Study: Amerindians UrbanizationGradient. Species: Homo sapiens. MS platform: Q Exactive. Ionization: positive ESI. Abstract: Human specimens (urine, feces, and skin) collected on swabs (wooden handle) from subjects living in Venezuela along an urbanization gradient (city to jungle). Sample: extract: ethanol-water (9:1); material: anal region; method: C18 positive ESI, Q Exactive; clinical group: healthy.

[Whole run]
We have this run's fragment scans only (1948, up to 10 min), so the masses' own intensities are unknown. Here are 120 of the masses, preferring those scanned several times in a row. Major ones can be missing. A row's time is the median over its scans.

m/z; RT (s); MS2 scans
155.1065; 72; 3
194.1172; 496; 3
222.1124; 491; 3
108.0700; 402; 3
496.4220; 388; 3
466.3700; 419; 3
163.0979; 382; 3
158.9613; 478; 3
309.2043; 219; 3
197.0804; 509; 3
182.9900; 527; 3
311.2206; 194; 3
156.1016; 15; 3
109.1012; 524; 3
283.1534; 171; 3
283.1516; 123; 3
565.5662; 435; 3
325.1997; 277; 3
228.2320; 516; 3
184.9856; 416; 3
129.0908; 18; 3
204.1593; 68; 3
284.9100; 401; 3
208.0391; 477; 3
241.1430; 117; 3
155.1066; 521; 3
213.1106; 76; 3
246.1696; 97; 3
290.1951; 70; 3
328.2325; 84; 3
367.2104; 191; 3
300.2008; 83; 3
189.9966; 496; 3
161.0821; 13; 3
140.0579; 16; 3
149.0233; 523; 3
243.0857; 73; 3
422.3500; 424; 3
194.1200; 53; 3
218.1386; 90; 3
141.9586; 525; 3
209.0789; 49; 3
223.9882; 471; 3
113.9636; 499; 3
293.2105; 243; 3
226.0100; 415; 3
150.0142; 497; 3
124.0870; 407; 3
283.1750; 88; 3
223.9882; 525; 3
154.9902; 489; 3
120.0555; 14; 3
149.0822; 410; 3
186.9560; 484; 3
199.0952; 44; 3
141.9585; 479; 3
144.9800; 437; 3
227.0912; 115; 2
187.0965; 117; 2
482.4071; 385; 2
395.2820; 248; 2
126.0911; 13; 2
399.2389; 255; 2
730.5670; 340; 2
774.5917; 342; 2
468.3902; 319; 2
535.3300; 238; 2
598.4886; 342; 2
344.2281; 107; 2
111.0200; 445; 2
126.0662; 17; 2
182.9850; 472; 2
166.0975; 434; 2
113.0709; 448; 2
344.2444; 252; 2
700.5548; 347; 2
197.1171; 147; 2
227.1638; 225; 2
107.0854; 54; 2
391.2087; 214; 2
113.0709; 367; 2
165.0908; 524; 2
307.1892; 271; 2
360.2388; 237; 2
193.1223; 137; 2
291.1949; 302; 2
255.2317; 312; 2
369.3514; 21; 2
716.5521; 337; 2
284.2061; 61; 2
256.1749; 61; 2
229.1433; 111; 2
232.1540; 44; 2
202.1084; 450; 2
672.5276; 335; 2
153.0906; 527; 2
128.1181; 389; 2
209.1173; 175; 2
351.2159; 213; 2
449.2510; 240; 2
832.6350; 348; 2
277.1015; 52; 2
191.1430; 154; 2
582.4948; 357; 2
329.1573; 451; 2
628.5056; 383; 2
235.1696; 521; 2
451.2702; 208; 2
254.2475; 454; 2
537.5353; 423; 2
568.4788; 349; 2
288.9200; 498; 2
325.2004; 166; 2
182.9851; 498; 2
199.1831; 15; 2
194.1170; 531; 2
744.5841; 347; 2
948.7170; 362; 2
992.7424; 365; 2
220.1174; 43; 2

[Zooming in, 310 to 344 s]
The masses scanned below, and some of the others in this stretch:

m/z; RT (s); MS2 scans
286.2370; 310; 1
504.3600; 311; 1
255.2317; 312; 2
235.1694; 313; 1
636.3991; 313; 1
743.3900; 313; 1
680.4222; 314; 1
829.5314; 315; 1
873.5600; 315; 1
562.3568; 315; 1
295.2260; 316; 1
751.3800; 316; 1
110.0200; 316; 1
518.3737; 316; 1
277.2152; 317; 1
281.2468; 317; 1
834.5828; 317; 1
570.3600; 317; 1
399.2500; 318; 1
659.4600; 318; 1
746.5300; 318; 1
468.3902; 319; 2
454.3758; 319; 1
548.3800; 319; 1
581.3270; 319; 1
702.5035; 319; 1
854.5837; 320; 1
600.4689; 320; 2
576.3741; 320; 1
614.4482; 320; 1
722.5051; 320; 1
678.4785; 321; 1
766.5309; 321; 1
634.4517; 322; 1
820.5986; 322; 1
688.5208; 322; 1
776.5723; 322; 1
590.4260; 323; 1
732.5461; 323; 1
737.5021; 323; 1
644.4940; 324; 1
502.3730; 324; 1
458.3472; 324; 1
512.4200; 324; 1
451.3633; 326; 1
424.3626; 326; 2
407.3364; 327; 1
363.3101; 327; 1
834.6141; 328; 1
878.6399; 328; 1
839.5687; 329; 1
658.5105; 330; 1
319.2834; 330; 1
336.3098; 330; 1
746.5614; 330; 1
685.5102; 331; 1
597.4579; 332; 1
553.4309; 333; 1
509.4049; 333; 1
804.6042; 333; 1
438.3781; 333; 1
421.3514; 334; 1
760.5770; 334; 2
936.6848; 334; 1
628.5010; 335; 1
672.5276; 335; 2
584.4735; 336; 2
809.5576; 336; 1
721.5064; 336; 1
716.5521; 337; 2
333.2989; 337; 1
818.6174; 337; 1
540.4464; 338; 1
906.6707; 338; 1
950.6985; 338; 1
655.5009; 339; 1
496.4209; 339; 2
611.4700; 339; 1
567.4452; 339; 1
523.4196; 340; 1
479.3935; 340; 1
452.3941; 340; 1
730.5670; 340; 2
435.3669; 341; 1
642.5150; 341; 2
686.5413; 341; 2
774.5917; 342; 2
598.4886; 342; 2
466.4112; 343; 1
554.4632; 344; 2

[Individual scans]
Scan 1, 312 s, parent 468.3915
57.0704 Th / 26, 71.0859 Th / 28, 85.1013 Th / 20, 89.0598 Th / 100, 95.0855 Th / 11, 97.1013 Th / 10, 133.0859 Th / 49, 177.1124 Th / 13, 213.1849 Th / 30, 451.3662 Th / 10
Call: [M+NH4]+ of C24H50O7; a weak lead is Hexaethylene glycol monododecyl ether, CCCCCCCCCCCCOCCOCCOCCOCCOCCOCCO or something close to it. Estimated probability 0.54.
Annotated peaks: 57.0704 C4H9+; 71.0859 C5H11+; 85.1013 C6H13+; 95.0855 C7H11+; 97.1013 C7H13+; 213.1849 C13H25O2+

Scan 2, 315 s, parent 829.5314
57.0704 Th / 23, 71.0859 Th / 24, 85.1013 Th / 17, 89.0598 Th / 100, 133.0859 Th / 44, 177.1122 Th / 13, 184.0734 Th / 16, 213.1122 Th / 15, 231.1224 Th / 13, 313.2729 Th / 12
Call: Low-mass fragments fit 89.0598 C4H9O2+, 85.1013 C6H13+, 71.0859 C5H11+, 57.0704 C4H9+.

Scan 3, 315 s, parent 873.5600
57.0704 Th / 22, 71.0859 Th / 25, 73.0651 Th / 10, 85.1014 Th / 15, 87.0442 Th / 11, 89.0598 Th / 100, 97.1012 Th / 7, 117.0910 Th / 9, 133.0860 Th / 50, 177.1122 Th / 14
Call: Low-mass fragments fit 97.1012 C7H13+, 89.0598 C4H9O2+, 87.0442 C4H7O2+, 85.1014 C6H13+, 73.0651 C4H9O+, 71.0859 C5H11+, 57.0704 C4H9+.

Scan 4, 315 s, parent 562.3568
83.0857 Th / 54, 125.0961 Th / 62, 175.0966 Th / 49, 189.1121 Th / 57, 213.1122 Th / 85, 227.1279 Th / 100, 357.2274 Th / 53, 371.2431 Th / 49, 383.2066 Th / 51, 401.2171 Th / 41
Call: Ion formula probably C28H52NO10+.
Annotated peaks: 83.0857 C6H11+; 125.0961 C8H13O+; 175.0966 C8H15O4+; 189.1121 C9H17O4+; 213.1122 C11H17O4+; 227.1279 C12H19O4+; 357.2274 C19H33O6+; 371.2431 C20H35O6+; 401.2171 C20H33O8+

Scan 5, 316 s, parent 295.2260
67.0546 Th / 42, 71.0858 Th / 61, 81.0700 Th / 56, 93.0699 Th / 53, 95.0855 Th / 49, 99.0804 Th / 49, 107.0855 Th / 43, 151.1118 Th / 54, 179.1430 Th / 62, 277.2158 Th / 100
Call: C18H31O3+; most likely C18H30O3 as [M+H]+. No structure assigned. Estimated probability 0.97.
Annotated peaks: 67.0546 C5H7+; 71.0858 C5H11+; 81.0700 C6H9+; 93.0699 C7H9+; 95.0855 C7H11+; 99.0804 C6H11O+; 107.0855 C8H11+; 151.1118 C10H15O+; 179.1430 C12H19O+; 277.2158 C18H29O2+

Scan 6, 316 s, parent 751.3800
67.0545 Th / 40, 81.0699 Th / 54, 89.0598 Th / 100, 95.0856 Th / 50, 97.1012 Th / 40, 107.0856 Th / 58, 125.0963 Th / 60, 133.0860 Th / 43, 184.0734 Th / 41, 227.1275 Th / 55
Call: Low-mass fragments fit 125.0963 C8H13O+, 107.0856 C8H11+, 97.1012 C7H13+, 95.0856 C7H11+, 89.0598 C4H9O2+, 81.0699 C6H9+, 67.0545 C5H7+.

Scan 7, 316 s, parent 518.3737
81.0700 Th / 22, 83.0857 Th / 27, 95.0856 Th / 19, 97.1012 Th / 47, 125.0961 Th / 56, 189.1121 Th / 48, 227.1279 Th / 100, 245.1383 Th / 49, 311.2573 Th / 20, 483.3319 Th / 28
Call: Low-mass fragments fit 97.1012 C7H13+, 95.0856 C7H11+, 83.0857 C6H11+, 81.0700 C6H9+.

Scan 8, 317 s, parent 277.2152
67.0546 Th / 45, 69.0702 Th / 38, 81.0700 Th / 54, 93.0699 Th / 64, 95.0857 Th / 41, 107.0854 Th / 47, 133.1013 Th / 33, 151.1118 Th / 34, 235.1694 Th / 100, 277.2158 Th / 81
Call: Comes out with scan 5, and together they fit one molecule, C18H30O3, as [M+H]+ there and [M+H-H2O]+ here. From this scan alone: Ion formula probably C16H30NaO2+. This ion alone may not settle the call. Estimated probability 0.83.
Annotated peaks: 67.0546 C5H7+; 69.0702 C5H9+; 81.0700 C6H9+; 93.0699 C7H9+; 95.0857 C7H11+; 107.0854 C8H11+; 133.1013 C10H13+; 151.1118 C10H15O+; 277.2158 C16H30NaO2+ (precursor)

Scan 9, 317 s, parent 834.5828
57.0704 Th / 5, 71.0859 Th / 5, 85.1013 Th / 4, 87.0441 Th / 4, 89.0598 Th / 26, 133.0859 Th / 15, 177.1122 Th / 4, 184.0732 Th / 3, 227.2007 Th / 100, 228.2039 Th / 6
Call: [M+NH4]+ of C40H80O16; probably CCCCCCCCCCCC(=O)OCCOCCOCCOCCOCCOCCOCCOCCOCCOCCOCCOCCOCCOCCO or a near isomer. Estimated probability 0.73.
Annotated peaks: 57.0704 C4H9+; 71.0859 C5H11+; 89.0598 C4H9O2+; 133.0859 C6H13O3+; 177.1122 C8H17O4+; 227.2007 C14H27O2+

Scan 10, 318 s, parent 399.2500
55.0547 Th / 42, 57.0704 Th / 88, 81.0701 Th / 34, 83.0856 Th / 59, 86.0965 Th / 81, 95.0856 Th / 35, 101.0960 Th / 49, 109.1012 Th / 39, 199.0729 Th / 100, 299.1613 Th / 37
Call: Low-mass fragments fit 109.1012 C8H13+, 95.0856 C7H11+, 86.0965 C5H12N+, 83.0856 C6H11+, 81.0701 C6H9+, 57.0704 C4H9+, 55.0547 C4H7+.

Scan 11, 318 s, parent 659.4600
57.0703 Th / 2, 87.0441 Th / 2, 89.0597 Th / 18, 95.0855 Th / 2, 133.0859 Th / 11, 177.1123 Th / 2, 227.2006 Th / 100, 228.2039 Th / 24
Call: Ion formula probably C36H64N2NaO7+. The call may need more than this one scan. Estimated probability 0.63.
Annotated peaks: 227.2006 C14H27O2+

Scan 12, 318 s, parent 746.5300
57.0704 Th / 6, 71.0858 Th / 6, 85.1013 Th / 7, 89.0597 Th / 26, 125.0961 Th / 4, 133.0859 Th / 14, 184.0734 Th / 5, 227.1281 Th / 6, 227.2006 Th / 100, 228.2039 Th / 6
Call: [M+NH4]+ of C36H72O14; a weak lead is CCCCCCCCCCCC(=O)OCCOCCOCCOCCOCCOCCOCCOCCOCCOCCOCCOCCO or something close to it. Estimated probability 0.67.
Annotated peaks: 57.0704 C4H9+; 71.0858 C5H11+; 85.1013 C6H13+; 89.0597 C4H9O2+; 125.0961 C8H13O+; 133.0859 C6H13O3+; 227.1281 C12H19O4+; 227.2006 C14H27O2+

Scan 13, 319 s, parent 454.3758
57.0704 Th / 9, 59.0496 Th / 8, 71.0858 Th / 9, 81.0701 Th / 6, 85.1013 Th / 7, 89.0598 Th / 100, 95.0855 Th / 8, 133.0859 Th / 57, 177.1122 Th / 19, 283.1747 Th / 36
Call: [M+NH4]+ of C23H48O7; a weak lead is CCCCCCCCCCCOCCOCCOCCOCCOCCOCCO or something close to it. Estimated probability 0.61.
Annotated peaks: 57.0704 C4H9+; 59.0496 C3H7O+; 71.0858 C5H11+; 81.0701 C6H9+; 85.1013 C6H13+; 89.0598 C4H9O2+; 95.0855 C7H11+; 133.0859 C6H13O3+; 177.1122 C8H17O4+; 283.1747 C12H27O7+

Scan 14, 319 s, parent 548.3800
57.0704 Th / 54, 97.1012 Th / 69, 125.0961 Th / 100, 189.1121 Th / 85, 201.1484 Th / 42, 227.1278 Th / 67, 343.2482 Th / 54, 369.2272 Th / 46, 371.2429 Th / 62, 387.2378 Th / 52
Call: Ion formula probably C28H54NO9+.
Annotated peaks: 57.0704 C4H9+; 97.1012 C7H13+; 125.0961 C8H13O+; 189.1121 C9H17O4+; 201.1484 C11H21O3+; 227.1278 C12H19O4+; 343.2482 C19H35O5+; 371.2429 C20H35O6+; 387.2378 C20H35O7+

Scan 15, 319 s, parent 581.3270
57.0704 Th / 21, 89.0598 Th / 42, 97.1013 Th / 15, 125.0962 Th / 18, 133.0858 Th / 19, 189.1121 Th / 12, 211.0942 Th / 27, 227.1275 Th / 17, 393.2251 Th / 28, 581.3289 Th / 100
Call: Ion formula probably C29H50NaO10+.
Annotated peaks: 57.0704 C4H9+; 89.0598 C4H9O2+; 97.1013 C7H13+; 125.0962 C8H13O+; 133.0858 C6H13O3+; 189.1121 C9H17O4+; 211.0942 C9H16NaO4+; 227.1275 C12H19O4+; 581.3289 C29H50NaO10+ (precursor)

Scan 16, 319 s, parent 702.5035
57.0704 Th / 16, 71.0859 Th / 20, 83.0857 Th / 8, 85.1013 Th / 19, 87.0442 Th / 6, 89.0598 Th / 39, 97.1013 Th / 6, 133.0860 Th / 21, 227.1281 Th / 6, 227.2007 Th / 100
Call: [M+NH4]+ of C34H68O13; a weak lead is CCCCCCCCCCCC(=O)OCCOCCOCCOCCOCCOCCOCCOCCOCCOCCOCCO or something close to it. A better scan would help confirm this. Estimated probability 0.59.
Annotated peaks: 57.0704 C4H9+; 71.0859 C5H11+; 83.0857 C6H11+; 85.1013 C6H13+; 87.0442 C4H7O2+; 89.0598 C4H9O2+; 97.1013 C7H13+; 133.0860 C6H13O3+; 227.1281 C12H19O4+; 227.2007 C14H27O2+

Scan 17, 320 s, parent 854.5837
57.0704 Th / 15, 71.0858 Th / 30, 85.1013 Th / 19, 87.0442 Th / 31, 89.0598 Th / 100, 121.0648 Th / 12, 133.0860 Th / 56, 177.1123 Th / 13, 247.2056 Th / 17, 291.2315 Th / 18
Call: [M+NH4]+ of C43H80O15; a weak lead is CCCCCCCCCc1ccc(OCCOCCOCCOCCOCCOCCOCCOCCOCCOCCOCCOCCOCCOCCO)cc1 or something close to it. Estimated probability 0.52.
Annotated peaks: 57.0704 C4H9+; 71.0858 C5H11+; 85.1013 C6H13+; 87.0442 C4H7O2+; 89.0598 C4H9O2+; 121.0648 C8H9O+; 133.0860 C6H13O3+; 177.1123 C8H17O4+; 247.2056 C17H27O+; 291.2315 C19H31O2+
Possible structures for C43H80O15 [M+NH4]+ (probability): CCCCCCCCCc1ccc(OCCOCCOCCOCCOCCOCCOCCOCCOCCOCCOCCOCCOCCOCCO)cc1 (33%); CCC(C)CCC(CC)c1ccc(OCCOCCOCCOCCOCCOCCOCCOCCOCCOCCOCCOCCOCCOCCO)cc1 (6%); CCCCCCC(C)(C)c1ccc(OCCOCCOCCOCCOCCOCCOCCOCCOCCOCCOCCOCCOCCOCCO)cc1 (4%); none of these (57%)

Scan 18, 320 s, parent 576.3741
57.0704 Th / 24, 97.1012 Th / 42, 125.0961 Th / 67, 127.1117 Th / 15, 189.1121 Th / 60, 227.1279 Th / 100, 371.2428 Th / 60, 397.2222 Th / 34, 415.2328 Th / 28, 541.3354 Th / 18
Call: Ion formula probably C29H54NO10+.
Annotated peaks: 57.0704 C4H9+; 97.1012 C7H13+; 125.0961 C8H13O+; 127.1117 C8H15O+; 189.1121 C9H17O4+; 227.1279 C12H19O4+; 371.2428 C20H35O6+; 415.2328 C21H35O8+; 541.3354 C29H49O9+

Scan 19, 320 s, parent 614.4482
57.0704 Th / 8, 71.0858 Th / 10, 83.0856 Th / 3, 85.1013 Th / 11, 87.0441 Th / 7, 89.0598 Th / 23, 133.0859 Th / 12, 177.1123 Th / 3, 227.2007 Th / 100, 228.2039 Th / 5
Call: [M+NH4]+ of C30H60O11; a weak lead is CCCCCCCCCCCC(=O)OCCOCCOCCOCCOCCOCCOCCOCCOCCO or something close to it. Estimated probability 0.70. Class: Fatty Acyls.
Annotated peaks: 57.0704 C4H9+; 71.0858 C5H11+; 85.1013 C6H13+; 87.0441 C4H7O2+; 89.0598 C4H9O2+; 133.0859 C6H13O3+; 227.2007 C14H27O2+

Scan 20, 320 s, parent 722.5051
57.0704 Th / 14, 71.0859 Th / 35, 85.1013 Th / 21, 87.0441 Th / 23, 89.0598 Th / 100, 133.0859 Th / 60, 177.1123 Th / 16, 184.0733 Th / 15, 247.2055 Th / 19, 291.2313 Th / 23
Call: [M+NH4]+ of C37H68O12; a weak lead is CCCCCCCCCc1ccc(OCCOCCOCCOCCOCCOCCOCCOCCOCCOCCOCCO)cc1 or something close to it. Estimated probability 0.53. Class: Phenol ethers.
Annotated peaks: 57.0704 C4H9+; 71.0859 C5H11+; 85.1013 C6H13+; 87.0441 C4H7O2+; 89.0598 C4H9O2+; 133.0859 C6H13O3+; 177.1123 C8H17O4+; 247.2055 C17H27O+; 291.2313 C19H31O2+
Possible structures for C37H68O12 [M+NH4]+ (probability): CCCCCCCCCc1ccc(OCCOCCOCCOCCOCCOCCOCCOCCOCCOCCOCCO)cc1 (37%); CCCCCCC(C)(C)c1ccc(OCCOCCOCCOCCOCCOCCOCCOCCOCCOCCOCCO)cc1 (11%); CCC(C)CCC(CC)c1ccc(OCCOCCOCCOCCOCCOCCOCCOCCOCCOCCOCCO)cc1 (6%); none of these (46%)

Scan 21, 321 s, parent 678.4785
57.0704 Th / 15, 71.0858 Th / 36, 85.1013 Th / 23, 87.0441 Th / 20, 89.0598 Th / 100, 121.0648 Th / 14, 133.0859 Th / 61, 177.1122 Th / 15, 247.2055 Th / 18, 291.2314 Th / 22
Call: [M+NH4]+ of C35H64O11; a weak lead is CCCCCCCCCc1ccc(OCCOCCOCCOCCOCCOCCOCCOCCOCCOCCO)cc1 or something close to it. Estimated probability 0.52.
Annotated peaks: 57.0704 C4H9+; 71.0858 C5H11+; 85.1013 C6H13+; 87.0441 C4H7O2+; 89.0598 C4H9O2+; 121.0648 C8H9O+; 133.0859 C6H13O3+; 177.1122 C8H17O4+; 247.2055 C17H27O+; 291.2314 C19H31O2+
Possible structures for C35H64O11 [M+NH4]+ (probability): CCCCCCCCCc1ccc(OCCOCCOCCOCCOCCOCCOCCOCCOCCOCCO)cc1 (18%); CCCCCCC(C)(C)c1ccc(OCCOCCOCCOCCOCCOCCOCCOCCOCCOCCO)cc1 (14%); CC(C)CC(C)CC(C)c1ccc(OCCOCCOCCOCCOCCOCCOCCOCCOCCOCCO)cc1 (6%); none of these (62%)

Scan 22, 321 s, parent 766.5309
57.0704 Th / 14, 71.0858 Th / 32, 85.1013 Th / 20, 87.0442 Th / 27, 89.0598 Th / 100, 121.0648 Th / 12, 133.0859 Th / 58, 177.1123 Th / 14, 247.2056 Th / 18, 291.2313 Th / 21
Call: [M+NH4]+ of C39H72O13; a weak lead is CCCCCCCCCc1ccc(OCCOCCOCCOCCOCCOCCOCCOCCOCCOCCOCCOCCO)cc1 or something close to it. Estimated probability 0.52.
Annotated peaks: 57.0704 C4H9+; 71.0858 C5H11+; 85.1013 C6H13+; 87.0442 C4H7O2+; 89.0598 C4H9O2+; 121.0648 C8H9O+; 133.0859 C6H13O3+; 177.1123 C8H17O4+; 247.2056 C17H27O+; 291.2313 C19H31O2+
Possible structures for C39H72O13 [M+NH4]+ (probability): CCCCCCCCCc1ccc(OCCOCCOCCOCCOCCOCCOCCOCCOCCOCCOCCOCCO)cc1 (33%); CCCCCCC(C)(C)c1ccc(OCCOCCOCCOCCOCCOCCOCCOCCOCCOCCOCCOCCO)cc1 (4%); none of these (63%)

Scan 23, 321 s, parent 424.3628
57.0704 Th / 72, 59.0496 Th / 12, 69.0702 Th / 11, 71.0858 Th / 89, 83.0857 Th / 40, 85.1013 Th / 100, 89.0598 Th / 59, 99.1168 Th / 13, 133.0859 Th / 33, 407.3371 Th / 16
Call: [M+NH4]+ of C22H46O6; a weak lead is Laureth-5, CCCCCCCCCCCCOCCOCCOCCOCCOCCO or something close to it. A better scan would help confirm this. Estimated probability 0.68.
Annotated peaks: 57.0704 C4H9+; 59.0496 C3H7O+; 69.0702 C5H9+; 71.0858 C5H11+; 83.0857 C6H11+; 85.1013 C6H13+; 99.1168 C7H15+; 407.3371 C22H47O6+
Possible structures for C22H46O6 [M+NH4]+ (probability): Laureth-5, CCCCCCCCCCCCOCCOCCOCCOCCOCCO (40%); CCCCCCCCCCC(C)OCCOCCOCCOCCOCCO (13%); CCCCCCCCCC(CC)OCCOCCOCCOCCOCCO (7%); CCCCCCCC(CCCC)OCCOCCOCCOCCOCCO (3%); none of these (37%)

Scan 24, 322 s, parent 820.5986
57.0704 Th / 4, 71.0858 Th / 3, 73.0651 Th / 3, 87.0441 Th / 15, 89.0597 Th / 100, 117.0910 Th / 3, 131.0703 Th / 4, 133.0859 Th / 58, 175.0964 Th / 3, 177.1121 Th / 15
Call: C40H86NO15+; most likely C40H82O15 as [M+NH4]+. No structure assigned. Estimated probability 0.86.
Annotated peaks: 87.0441 C4H7O2+; 89.0597 C4H9O2+; 131.0703 C6H11O3+; 133.0859 C6H13O3+; 177.1121 C8H17O4+

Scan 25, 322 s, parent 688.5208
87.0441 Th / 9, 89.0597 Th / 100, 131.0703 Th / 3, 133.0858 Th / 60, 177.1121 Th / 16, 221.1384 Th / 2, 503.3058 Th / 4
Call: C34H74NO12+; most likely C34H70O12 as [M+NH4]+. No structure assigned. Estimated probability 0.89.
Annotated peaks: 87.0441 C4H7O2+; 89.0597 C4H9O2+; 133.0858 C6H13O3+; 177.1121 C8H17O4+; 503.3058 C22H47O12+
Possible structures for C34H70O12 [M+NH4]+ (probability): CCCCCCCCCCCCOCCOCCOCCOCCOCCOCCOCCOCCOCCOCCOCCO (36%); CCCCCCCCCCC(C)OCCOCCOCCOCCOCCOCCOCCOCCOCCOCCOCCO (in silico) (4%); none of these (60%)

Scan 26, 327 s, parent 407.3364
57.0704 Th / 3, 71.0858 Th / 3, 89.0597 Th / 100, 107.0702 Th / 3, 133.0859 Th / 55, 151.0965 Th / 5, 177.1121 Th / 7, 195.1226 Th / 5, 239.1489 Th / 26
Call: Elutes with scan 23, and the two masses fit one molecule, C22H46O6, as [M+NH4]+ there and [M+H]+ here. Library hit: Laureth-5; C22H46O6; [M+H]+; CCCCCCCCCCCCOCCOCCOCCOCCOCCO. Chain, branch and double-bond positions are not determined.
Annotated peaks: 57.0704 C4H9+; 71.0858 C5H11+; 151.0965 C6H15O4+; 195.1226 C8H19O5+; 239.1489 C10H23O6+

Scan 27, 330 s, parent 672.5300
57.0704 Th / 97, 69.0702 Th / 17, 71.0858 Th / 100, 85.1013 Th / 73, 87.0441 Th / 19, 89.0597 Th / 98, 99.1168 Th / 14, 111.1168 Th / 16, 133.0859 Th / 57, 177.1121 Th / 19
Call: [M+NH4]+ of C34H70O11; a weak lead is CCCCCCCCCCCCCCOCCOCCOCCOCCOCCOCCOCCOCCOCCOCCO or something close to it. Estimated probability 0.57. Class: Organooxygen compounds.
Annotated peaks: 57.0704 C4H9+; 69.0702 C5H9+; 71.0858 C5H11+; 85.1013 C6H13+; 87.0441 C4H7O2+; 89.0597 C4H9O2+; 99.1168 C7H15+; 111.1168 C8H15+; 133.0859 C6H13O3+; 177.1121 C8H17O4+

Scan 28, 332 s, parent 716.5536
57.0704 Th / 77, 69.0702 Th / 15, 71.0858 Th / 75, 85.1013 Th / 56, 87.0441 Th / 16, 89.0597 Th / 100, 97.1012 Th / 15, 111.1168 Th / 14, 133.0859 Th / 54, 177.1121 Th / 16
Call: [M+NH4]+ of C36H74O12; a weak lead is CCCCCCCCCCCCCCOCCOCCOCCOCCOCCOCCOCCOCCOCCOCCOCCO or something close to it. Estimated probability 0.54.
Annotated peaks: 57.0704 C4H9+; 69.0702 C5H9+; 71.0858 C5H11+; 85.1013 C6H13+; 87.0441 C4H7O2+; 89.0597 C4H9O2+; 97.1012 C7H13+; 111.1168 C8H15+; 133.0859 C6H13O3+; 177.1121 C8H17O4+

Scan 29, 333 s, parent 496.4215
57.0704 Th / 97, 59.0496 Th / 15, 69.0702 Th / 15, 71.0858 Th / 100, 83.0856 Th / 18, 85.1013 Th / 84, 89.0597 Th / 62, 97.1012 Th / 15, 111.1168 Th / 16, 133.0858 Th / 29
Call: C26H58NO7+; most likely C26H54O7 as [M+NH4]+. No structure assigned. Estimated probability 0.78. Class: Organooxygen compounds.
Annotated peaks: 57.0704 C4H9+; 59.0496 C3H7O+; 69.0702 C5H9+; 71.0858 C5H11+; 83.0856 C6H11+; 85.1013 C6H13+; 97.1012 C7H13+; 111.1168 C8H15+
Possible structures for C26H54O7 [M+NH4]+ (probability): 3,6,9,12,15,18-Hexaoxadotriacontan-1-ol, CCCCCCCCCCCCCCOCCOCCOCCOCCOCCOCCO (6%); CCCCCCCCCCCCCOCCOCCOCCOCCOCCOCCOC (4%); none of these (90%)

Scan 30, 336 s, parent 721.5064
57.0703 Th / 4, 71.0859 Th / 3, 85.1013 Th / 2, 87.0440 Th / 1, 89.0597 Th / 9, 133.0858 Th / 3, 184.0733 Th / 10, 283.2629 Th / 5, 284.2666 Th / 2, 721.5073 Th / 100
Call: Elutes with scan 28, and together they fit one molecule, C36H74O12, as [M+NH4]+ there and [M+Na]+ here. Without that clue: Low-mass fragments fit 89.0597 C4H9O2+, 87.0440 C4H7O2+, 85.1013 C6H13+, 71.0859 C5H11+, 57.0703 C4H9+.

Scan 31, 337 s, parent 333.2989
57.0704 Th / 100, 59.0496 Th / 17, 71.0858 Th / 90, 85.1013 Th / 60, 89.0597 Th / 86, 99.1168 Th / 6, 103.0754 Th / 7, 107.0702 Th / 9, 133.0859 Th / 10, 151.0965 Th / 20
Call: [M+H]+ of C19H40O4; a weak lead is 2-[2-(2-tridecoxyethoxy)ethoxy]ethanol, CCCCCCCCCCCCCOCCOCCOCCO or something close to it. Estimated probability 0.63.
Annotated peaks: 57.0704 C4H9+; 59.0496 C3H7O+; 71.0858 C5H11+; 85.1013 C6H13+; 99.1168 C7H15+; 103.0754 C5H11O2+; 107.0702 C4H11O3+; 151.0965 C6H15O4+

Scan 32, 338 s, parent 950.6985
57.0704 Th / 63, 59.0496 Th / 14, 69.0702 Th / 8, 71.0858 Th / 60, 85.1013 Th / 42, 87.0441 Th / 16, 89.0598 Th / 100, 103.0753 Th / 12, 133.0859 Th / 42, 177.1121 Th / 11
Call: C47H100NO17+; most likely C47H96O17 as [M+NH4]+. No structure assigned. Estimated probability 0.77.
Annotated peaks: 57.0704 C4H9+; 59.0496 C3H7O+; 69.0702 C5H9+; 71.0858 C5H11+; 85.1013 C6H13+; 87.0441 C4H7O2+; 89.0598 C4H9O2+; 103.0753 C5H11O2+; 133.0859 C6H13O3+; 177.1121 C8H17O4+
Possible structures for C47H96O17 [M+NH4]+ (probability): CCCCCCCCCCCCCOCCOCCOCCOCCOCCOCCOCCOCCOCCCOCCCOCCOCCOCCOCCOCCOCCO (6%); CCCCCCCCCCCCOCC(C)OCC(C)OCC(C)OCCOCCOCCOCCOCCOCCOCCOCCOCCOCCOCCOCCOCCO (in silico) (4%); none of these (90%)

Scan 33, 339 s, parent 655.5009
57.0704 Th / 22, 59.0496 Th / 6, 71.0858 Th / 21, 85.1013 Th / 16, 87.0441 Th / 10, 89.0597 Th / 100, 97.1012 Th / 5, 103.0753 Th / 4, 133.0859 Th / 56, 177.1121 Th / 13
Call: Appears at about the same time as scan 27, and the two masses fit one molecule, C34H70O11, as [M+NH4]+ there and [M+H]+ here. [M+H]+ of C34H70O11; a weak lead is CCCCCCCCCCCCCCOCCOCCOCCOCCOCCOCCOCCOCCOCCOCCO or something close to it. Estimated probability 0.67.
Annotated peaks: 57.0704 C4H9+; 59.0496 C3H7O+; 71.0858 C5H11+; 85.1013 C6H13+; 87.0441 C4H7O2+; 89.0597 C4H9O2+; 97.1012 C7H13+; 103.0753 C5H11O2+; 133.0859 C6H13O3+; 177.1121 C8H17O4+

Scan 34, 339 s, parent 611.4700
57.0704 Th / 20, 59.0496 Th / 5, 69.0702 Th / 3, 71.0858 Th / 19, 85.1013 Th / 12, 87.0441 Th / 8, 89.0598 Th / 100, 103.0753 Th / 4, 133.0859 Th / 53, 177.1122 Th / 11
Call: [M+H]+ of C32H66O10; a weak lead is CCCCCCCCCCCCCCOCCOCCOCCOCCOCCOCCOCCOCCOCCO or something close to it. Estimated probability 0.55. Class: Organooxygen compounds.
Annotated peaks: 57.0704 C4H9+; 59.0496 C3H7O+; 71.0858 C5H11+; 85.1013 C6H13+; 87.0441 C4H7O2+; 89.0598 C4H9O2+; 133.0859 C6H13O3+; 177.1122 C8H17O4+

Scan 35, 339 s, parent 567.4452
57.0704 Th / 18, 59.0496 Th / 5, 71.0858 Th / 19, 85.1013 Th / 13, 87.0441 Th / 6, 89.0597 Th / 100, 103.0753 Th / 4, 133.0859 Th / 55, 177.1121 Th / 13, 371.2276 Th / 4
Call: [M+H]+ of C30H62O9; a weak lead is CCCCCCCCCCCCCCOCCOCCOCCOCCOCCOCCOCCOCCO or something close to it. Estimated probability 0.51.
Annotated peaks: 57.0704 C4H9+; 59.0496 C3H7O+; 71.0858 C5H11+; 85.1013 C6H13+; 87.0441 C4H7O2+; 89.0597 C4H9O2+; 103.0753 C5H11O2+; 133.0859 C6H13O3+; 177.1121 C8H17O4+

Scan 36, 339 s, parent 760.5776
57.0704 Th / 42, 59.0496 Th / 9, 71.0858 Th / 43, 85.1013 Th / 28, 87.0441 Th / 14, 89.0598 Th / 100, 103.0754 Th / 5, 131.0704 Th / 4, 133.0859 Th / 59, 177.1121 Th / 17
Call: [M+NH4]+ of C38H78O13; a weak lead is CCCCCCCCCCCCCCOCCOCCOCCOCCOCCOCCOCCOCCOCCOCCOCCOCCO or something close to it. Estimated probability 0.53.
Annotated peaks: 57.0704 C4H9+; 59.0496 C3H7O+; 71.0858 C5H11+; 85.1013 C6H13+; 87.0441 C4H7O2+; 89.0598 C4H9O2+; 103.0754 C5H11O2+; 131.0704 C6H11O3+; 133.0859 C6H13O3+; 177.1121 C8H17O4+

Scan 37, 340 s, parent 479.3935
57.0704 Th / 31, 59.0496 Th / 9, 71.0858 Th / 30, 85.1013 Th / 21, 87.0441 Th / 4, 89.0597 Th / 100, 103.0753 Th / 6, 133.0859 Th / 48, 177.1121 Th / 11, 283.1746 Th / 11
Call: Appears at about the same time as scan 29, and the two masses fit one molecule, C26H54O7, as [M+NH4]+ there and [M+H]+ here. [M+H]+ of C26H54O7; a weak lead is 3,6,9,12,15,18-Hexaoxadotriacontan-1-ol, CCCCCCCCCCCCCCOCCOCCOCCOCCOCCOCCO or something close to it. Estimated probability 0.66.
Annotated peaks: 57.0704 C4H9+; 59.0496 C3H7O+; 71.0858 C5H11+; 85.1013 C6H13+; 87.0441 C4H7O2+; 103.0753 C5H11O2+; 283.1746 C12H27O7+

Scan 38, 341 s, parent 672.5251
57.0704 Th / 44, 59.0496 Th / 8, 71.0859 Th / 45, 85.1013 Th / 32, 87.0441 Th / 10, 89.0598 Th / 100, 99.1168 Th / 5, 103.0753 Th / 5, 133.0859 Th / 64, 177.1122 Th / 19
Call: [M+NH4]+ of C34H70O11; a weak lead is CCCCCCCCCCCCCCOCCOCCOCCOCCOCCOCCOCCOCCOCCOCCO or something close to it. Estimated probability 0.59.
Annotated peaks: 57.0704 C4H9+; 59.0496 C3H7O+; 71.0859 C5H11+; 85.1013 C6H13+; 87.0441 C4H7O2+; 89.0598 C4H9O2+; 99.1168 C7H15+; 103.0753 C5H11O2+; 133.0859 C6H13O3+; 177.1122 C8H17O4+

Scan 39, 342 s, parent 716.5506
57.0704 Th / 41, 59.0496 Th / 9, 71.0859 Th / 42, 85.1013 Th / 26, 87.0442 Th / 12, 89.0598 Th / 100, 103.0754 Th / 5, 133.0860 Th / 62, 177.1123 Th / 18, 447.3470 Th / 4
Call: [M+NH4]+ of C36H74O12; a weak lead is CCCCCCCCCCCCCCOCCOCCOCCOCCOCCOCCOCCOCCOCCOCCOCCO or something close to it. Estimated probability 0.56.
Annotated peaks: 57.0704 C4H9+; 59.0496 C3H7O+; 71.0859 C5H11+; 85.1013 C6H13+; 87.0442 C4H7O2+; 89.0598 C4H9O2+; 103.0754 C5H11O2+; 133.0860 C6H13O3+; 177.1123 C8H17O4+

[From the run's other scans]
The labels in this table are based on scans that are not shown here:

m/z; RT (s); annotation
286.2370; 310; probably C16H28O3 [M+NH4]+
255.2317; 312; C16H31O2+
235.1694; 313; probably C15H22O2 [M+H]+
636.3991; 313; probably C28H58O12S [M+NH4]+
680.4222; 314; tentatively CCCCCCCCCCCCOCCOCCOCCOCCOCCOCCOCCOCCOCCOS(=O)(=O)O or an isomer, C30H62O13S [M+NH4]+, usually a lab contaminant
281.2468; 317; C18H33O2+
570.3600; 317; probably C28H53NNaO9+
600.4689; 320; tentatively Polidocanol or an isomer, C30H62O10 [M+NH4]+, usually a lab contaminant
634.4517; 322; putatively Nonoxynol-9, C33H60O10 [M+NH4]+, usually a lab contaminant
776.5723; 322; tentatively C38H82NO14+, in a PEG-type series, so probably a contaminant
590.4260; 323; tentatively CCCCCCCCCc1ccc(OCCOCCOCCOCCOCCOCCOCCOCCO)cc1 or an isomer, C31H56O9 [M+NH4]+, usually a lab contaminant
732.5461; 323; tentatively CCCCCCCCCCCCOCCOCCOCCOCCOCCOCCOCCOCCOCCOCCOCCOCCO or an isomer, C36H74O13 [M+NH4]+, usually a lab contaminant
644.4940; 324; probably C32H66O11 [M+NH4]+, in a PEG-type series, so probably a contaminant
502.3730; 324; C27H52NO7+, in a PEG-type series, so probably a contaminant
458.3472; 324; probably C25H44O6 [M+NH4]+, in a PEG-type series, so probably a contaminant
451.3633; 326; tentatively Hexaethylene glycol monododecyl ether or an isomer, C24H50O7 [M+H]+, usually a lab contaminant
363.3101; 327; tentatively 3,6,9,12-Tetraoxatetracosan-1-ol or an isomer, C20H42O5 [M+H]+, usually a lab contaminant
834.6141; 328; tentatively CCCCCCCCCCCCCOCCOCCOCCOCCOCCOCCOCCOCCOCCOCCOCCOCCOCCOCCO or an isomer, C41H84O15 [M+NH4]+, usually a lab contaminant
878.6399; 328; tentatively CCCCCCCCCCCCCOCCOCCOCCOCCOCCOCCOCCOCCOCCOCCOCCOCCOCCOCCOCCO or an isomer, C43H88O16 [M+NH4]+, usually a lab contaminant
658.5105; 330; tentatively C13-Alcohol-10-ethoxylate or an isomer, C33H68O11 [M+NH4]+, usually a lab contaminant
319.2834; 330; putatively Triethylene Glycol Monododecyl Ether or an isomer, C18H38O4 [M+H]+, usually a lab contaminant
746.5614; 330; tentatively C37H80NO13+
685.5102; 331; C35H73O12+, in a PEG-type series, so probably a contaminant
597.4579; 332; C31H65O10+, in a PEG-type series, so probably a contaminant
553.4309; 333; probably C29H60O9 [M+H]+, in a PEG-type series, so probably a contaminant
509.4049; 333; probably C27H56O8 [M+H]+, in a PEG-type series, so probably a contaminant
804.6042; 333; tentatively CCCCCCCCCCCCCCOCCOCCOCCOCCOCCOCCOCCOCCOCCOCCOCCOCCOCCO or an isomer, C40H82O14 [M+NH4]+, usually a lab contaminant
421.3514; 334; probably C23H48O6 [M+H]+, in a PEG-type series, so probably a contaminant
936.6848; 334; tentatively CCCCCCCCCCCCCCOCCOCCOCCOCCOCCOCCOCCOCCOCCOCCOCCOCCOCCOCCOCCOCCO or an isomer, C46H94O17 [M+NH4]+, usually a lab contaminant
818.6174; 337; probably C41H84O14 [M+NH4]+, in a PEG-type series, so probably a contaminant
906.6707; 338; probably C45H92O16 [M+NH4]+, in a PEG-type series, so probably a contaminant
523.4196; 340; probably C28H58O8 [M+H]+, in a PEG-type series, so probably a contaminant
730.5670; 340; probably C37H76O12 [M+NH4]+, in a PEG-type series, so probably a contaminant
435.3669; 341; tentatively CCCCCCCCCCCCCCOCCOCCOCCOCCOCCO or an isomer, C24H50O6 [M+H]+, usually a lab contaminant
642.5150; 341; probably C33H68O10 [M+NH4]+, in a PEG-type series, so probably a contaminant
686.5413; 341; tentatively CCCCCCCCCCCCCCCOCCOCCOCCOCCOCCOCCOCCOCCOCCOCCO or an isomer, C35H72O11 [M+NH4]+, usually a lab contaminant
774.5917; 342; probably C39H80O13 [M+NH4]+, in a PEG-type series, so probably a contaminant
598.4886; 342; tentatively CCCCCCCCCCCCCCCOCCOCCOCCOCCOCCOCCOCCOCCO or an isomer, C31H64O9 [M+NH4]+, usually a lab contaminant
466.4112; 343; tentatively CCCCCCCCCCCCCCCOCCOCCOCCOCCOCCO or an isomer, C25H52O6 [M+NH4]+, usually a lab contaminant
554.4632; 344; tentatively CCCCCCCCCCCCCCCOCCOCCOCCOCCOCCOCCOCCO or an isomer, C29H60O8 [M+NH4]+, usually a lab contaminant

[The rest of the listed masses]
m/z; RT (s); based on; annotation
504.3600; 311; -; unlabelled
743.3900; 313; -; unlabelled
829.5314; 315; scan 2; unlabelled
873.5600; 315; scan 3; unlabelled
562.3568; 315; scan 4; tentatively C28H52NO10+
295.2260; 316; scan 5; probably C18H30O3 [M+H]+
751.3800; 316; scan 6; unlabelled
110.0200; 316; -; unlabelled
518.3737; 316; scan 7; unlabelled
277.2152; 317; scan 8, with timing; tentatively C16H30NaO2+, though it may just be [M+H-H2O]+ of the molecule that gives 295.2260 (C18H30O3)
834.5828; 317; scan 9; likely CCCCCCCCCCCC(=O)OCCOCCOCCOCCOCCOCCOCCOCCOCCOCCOCCOCCOCCOCCO or an isomer, C40H80O16 [M+NH4]+, usually a lab contaminant
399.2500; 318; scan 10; unlabelled
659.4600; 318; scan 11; tentatively C36H64N2NaO7+
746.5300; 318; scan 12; tentatively CCCCCCCCCCCC(=O)OCCOCCOCCOCCOCCOCCOCCOCCOCCOCCOCCOCCO or an isomer, C36H72O14 [M+NH4]+, usually a lab contaminant
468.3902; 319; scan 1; tentatively Hexaethylene glycol monododecyl ether or an isomer, C24H50O7 [M+NH4]+, usually a lab contaminant
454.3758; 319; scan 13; tentatively CCCCCCCCCCCOCCOCCOCCOCCOCCOCCO or an isomer, C23H48O7 [M+NH4]+, usually a lab contaminant
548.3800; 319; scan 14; tentatively C28H54NO9+
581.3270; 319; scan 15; tentatively C29H50NaO10+
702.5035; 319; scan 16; tentatively CCCCCCCCCCCC(=O)OCCOCCOCCOCCOCCOCCOCCOCCOCCOCCOCCO or an isomer, C34H68O13 [M+NH4]+, usually a lab contaminant
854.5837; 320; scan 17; tentatively CCCCCCCCCc1ccc(OCCOCCOCCOCCOCCOCCOCCOCCOCCOCCOCCOCCOCCOCCO)cc1 or an isomer, C43H80O15 [M+NH4]+, usually a lab contaminant
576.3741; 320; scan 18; tentatively C29H54NO10+
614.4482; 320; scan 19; tentatively CCCCCCCCCCCC(=O)OCCOCCOCCOCCOCCOCCOCCOCCOCCO or an isomer, C30H60O11 [M+NH4]+, usually a lab contaminant
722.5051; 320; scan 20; tentatively CCCCCCCCCc1ccc(OCCOCCOCCOCCOCCOCCOCCOCCOCCOCCOCCO)cc1 or an isomer, C37H68O12 [M+NH4]+, usually a lab contaminant
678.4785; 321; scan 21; tentatively CCCCCCCCCc1ccc(OCCOCCOCCOCCOCCOCCOCCOCCOCCOCCO)cc1 or an isomer, C35H64O11 [M+NH4]+, usually a lab contaminant
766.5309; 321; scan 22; tentatively CCCCCCCCCc1ccc(OCCOCCOCCOCCOCCOCCOCCOCCOCCOCCOCCOCCO)cc1 or an isomer, C39H72O13 [M+NH4]+, usually a lab contaminant
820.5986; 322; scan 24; probably C40H82O15 [M+NH4]+, in a PEG-type series, so probably a contaminant
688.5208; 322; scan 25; probably C34H70O12 [M+NH4]+, in a PEG-type series, so probably a contaminant
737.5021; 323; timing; probably [M+Na]+ of the molecule that gives 732.5461 (C36H74O13), usually a lab contaminant
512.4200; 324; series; likely an ethoxylated polymer, one of a series 44.026 Da apart in neutral mass
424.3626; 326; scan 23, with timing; probably [M+NH4]+ of the molecule that gives 407.3364 (putatively Laureth-5 or an isomer), usually a lab contaminant
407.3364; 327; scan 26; putatively Laureth-5 or an isomer, C22H46O6 [M+H]+, usually a lab contaminant
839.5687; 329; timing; probably [M+Na]+ of the molecule that gives 834.6141 (C41H84O15), usually a lab contaminant
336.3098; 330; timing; probably [M+NH4]+ of the molecule that gives 319.2834 (putatively Triethylene Glycol Monododecyl Ether or an isomer), usually a lab contaminant
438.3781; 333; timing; probably [M+NH4]+ of the molecule that gives 421.3514 (C23H48O6), in a PEG-type series, so probably a contaminant
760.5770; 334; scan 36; tentatively CCCCCCCCCCCCCCOCCOCCOCCOCCOCCOCCOCCOCCOCCOCCOCCOCCO or an isomer, C38H78O13 [M+NH4]+, usually a lab contaminant
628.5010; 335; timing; probably [M+NH4]+ of the molecule that gives 611.4700 (tentatively CCCCCCCCCCCCCCOCCOCCOCCOCCOCCOCCOCCOCCOCCO or an isomer), usually a lab contaminant
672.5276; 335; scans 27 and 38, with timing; probably [M+NH4]+ of the molecule that gives 655.5009 (C34H70O11), usually a lab contaminant
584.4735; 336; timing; probably [M+NH4]+ of the molecule that gives 567.4452 (tentatively CCCCCCCCCCCCCCOCCOCCOCCOCCOCCOCCOCCOCCO or an isomer), usually a lab contaminant
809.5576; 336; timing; probably [M+Na]+ of the molecule that gives 804.6042 (C40H82O14), usually a lab contaminant
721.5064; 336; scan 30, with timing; probably [M+Na]+ of the molecule that gives 716.5521 (C36H74O12), usually a lab contaminant
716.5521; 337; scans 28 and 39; tentatively CCCCCCCCCCCCCCOCCOCCOCCOCCOCCOCCOCCOCCOCCOCCOCCO or an isomer, C36H74O12 [M+NH4]+, usually a lab contaminant
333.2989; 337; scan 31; tentatively 2-[2-(2-tridecoxyethoxy)ethoxy]ethanol or an isomer, C19H40O4 [M+H]+, usually a lab contaminant
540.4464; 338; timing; probably [M+NH4]+ of the molecule that gives 523.4196 (C28H58O8), in a PEG-type series, so probably a contaminant
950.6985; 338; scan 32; probably C47H96O17 [M+NH4]+, in a PEG-type series, so probably a contaminant
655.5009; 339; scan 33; tentatively CCCCCCCCCCCCCCOCCOCCOCCOCCOCCOCCOCCOCCOCCOCCO or an isomer, C34H70O11 [M+H]+, usually a lab contaminant
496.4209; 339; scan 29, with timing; probably [M+NH4]+ of the molecule that gives 479.3935 (tentatively 3,6,9,12,15,18-Hexaoxadotriacontan-1-ol or an isomer), usually a lab contaminant
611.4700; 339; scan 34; tentatively CCCCCCCCCCCCCCOCCOCCOCCOCCOCCOCCOCCOCCOCCO or an isomer, C32H66O10 [M+H]+, usually a lab contaminant
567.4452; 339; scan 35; tentatively CCCCCCCCCCCCCCOCCOCCOCCOCCOCCOCCOCCOCCO or an isomer, C30H62O9 [M+H]+, usually a lab contaminant
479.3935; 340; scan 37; tentatively 3,6,9,12,15,18-Hexaoxadotriacontan-1-ol or an isomer, C26H54O7 [M+H]+, usually a lab contaminant
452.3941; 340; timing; probably [M+NH4]+ of the molecule that gives 435.3669 (tentatively CCCCCCCCCCCCCCOCCOCCOCCOCCOCCO or an isomer), usually a lab contaminant

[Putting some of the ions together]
- At 323 s, 2 masses probably come from one molecule, tentatively CCCCCCCCCCCCOCCOCCOCCOCCOCCOCCOCCOCCOCCOCCOCCOCCO or an isomer (C36H74O13), usually a lab contaminant: 732.5461 [M+NH4]+ and 737.5021 [M+Na]+.
- At 327 s, 2 masses probably come from one molecule, putatively Laureth-5 or an isomer (C22H46O6), usually a lab contaminant: 407.3364 [M+H]+ and 424.3626 [M+NH4]+.
- At 328 s, 2 masses probably come from one molecule, tentatively CCCCCCCCCCCCCOCCOCCOCCOCCOCCOCCOCCOCCOCCOCCOCCOCCOCCOCCO or an isomer (C41H84O15), usually a lab contaminant: 834.6141 [M+NH4]+ and 839.5687 [M+Na]+.
- At 330 s, 2 masses probably come from one molecule, putatively Triethylene Glycol Monododecyl Ether or an isomer (C18H38O4), usually a lab contaminant: 319.2834 [M+H]+ and 336.3098 [M+NH4]+.
- At 333 s, 2 masses probably come from one molecule, tentatively CCCCCCCCCCCCCCOCCOCCOCCOCCOCCOCCOCCOCCOCCOCCOCCOCCOCCO or an isomer (C40H82O14), usually a lab contaminant: 804.6042 [M+NH4]+ and 809.5576 [M+Na]+.
- At 334 s, 2 masses probably come from one molecule, C23H48O6, in a PEG-type series, so probably a contaminant: 421.3514 [M+H]+ and 438.3781 [M+NH4]+.
- At 337 s, 2 masses probably come from one molecule, tentatively CCCCCCCCCCCCCCOCCOCCOCCOCCOCCOCCOCCOCCOCCOCCOCCO or an isomer (C36H74O12), usually a lab contaminant: 716.5521 [M+NH4]+ and 721.5064 [M+Na]+.
- At 339 s, 2 masses probably come from one molecule, tentatively CCCCCCCCCCCCCCOCCOCCOCCOCCOCCOCCOCCOCCOCCOCCO or an isomer (C34H70O11), usually a lab contaminant: 655.5009 [M+H]+ and 672.5276 [M+NH4]+.
- At 339 s, 2 masses probably come from one molecule, tentatively CCCCCCCCCCCCCCOCCOCCOCCOCCOCCOCCOCCOCCOCCO or an isomer (C32H66O10), usually a lab contaminant: 611.4700 [M+H]+ and 628.5010 [M+NH4]+.
- At 339 s, 2 masses probably come from one molecule, tentatively CCCCCCCCCCCCCCOCCOCCOCCOCCOCCOCCOCCOCCO or an isomer (C30H62O9), usually a lab contaminant: 567.4452 [M+H]+ and 584.4735 [M+NH4]+.
- At 340 s, 2 masses probably come from one molecule, C28H58O8, in a PEG-type series, so probably a contaminant: 523.4196 [M+H]+ and 540.4464 [M+NH4]+.
- At 340 s, 2 masses probably come from one molecule, tentatively 3,6,9,12,15,18-Hexaoxadotriacontan-1-ol or an isomer (C26H54O7), usually a lab contaminant: 479.3935 [M+H]+ and 496.4209 [M+NH4]+.
- At 341 s, 2 masses probably come from one molecule, tentatively CCCCCCCCCCCCCCOCCOCCOCCOCCOCCO or an isomer (C24H50O6), usually a lab contaminant: 435.3669 [M+H]+ and 452.3941 [M+NH4]+.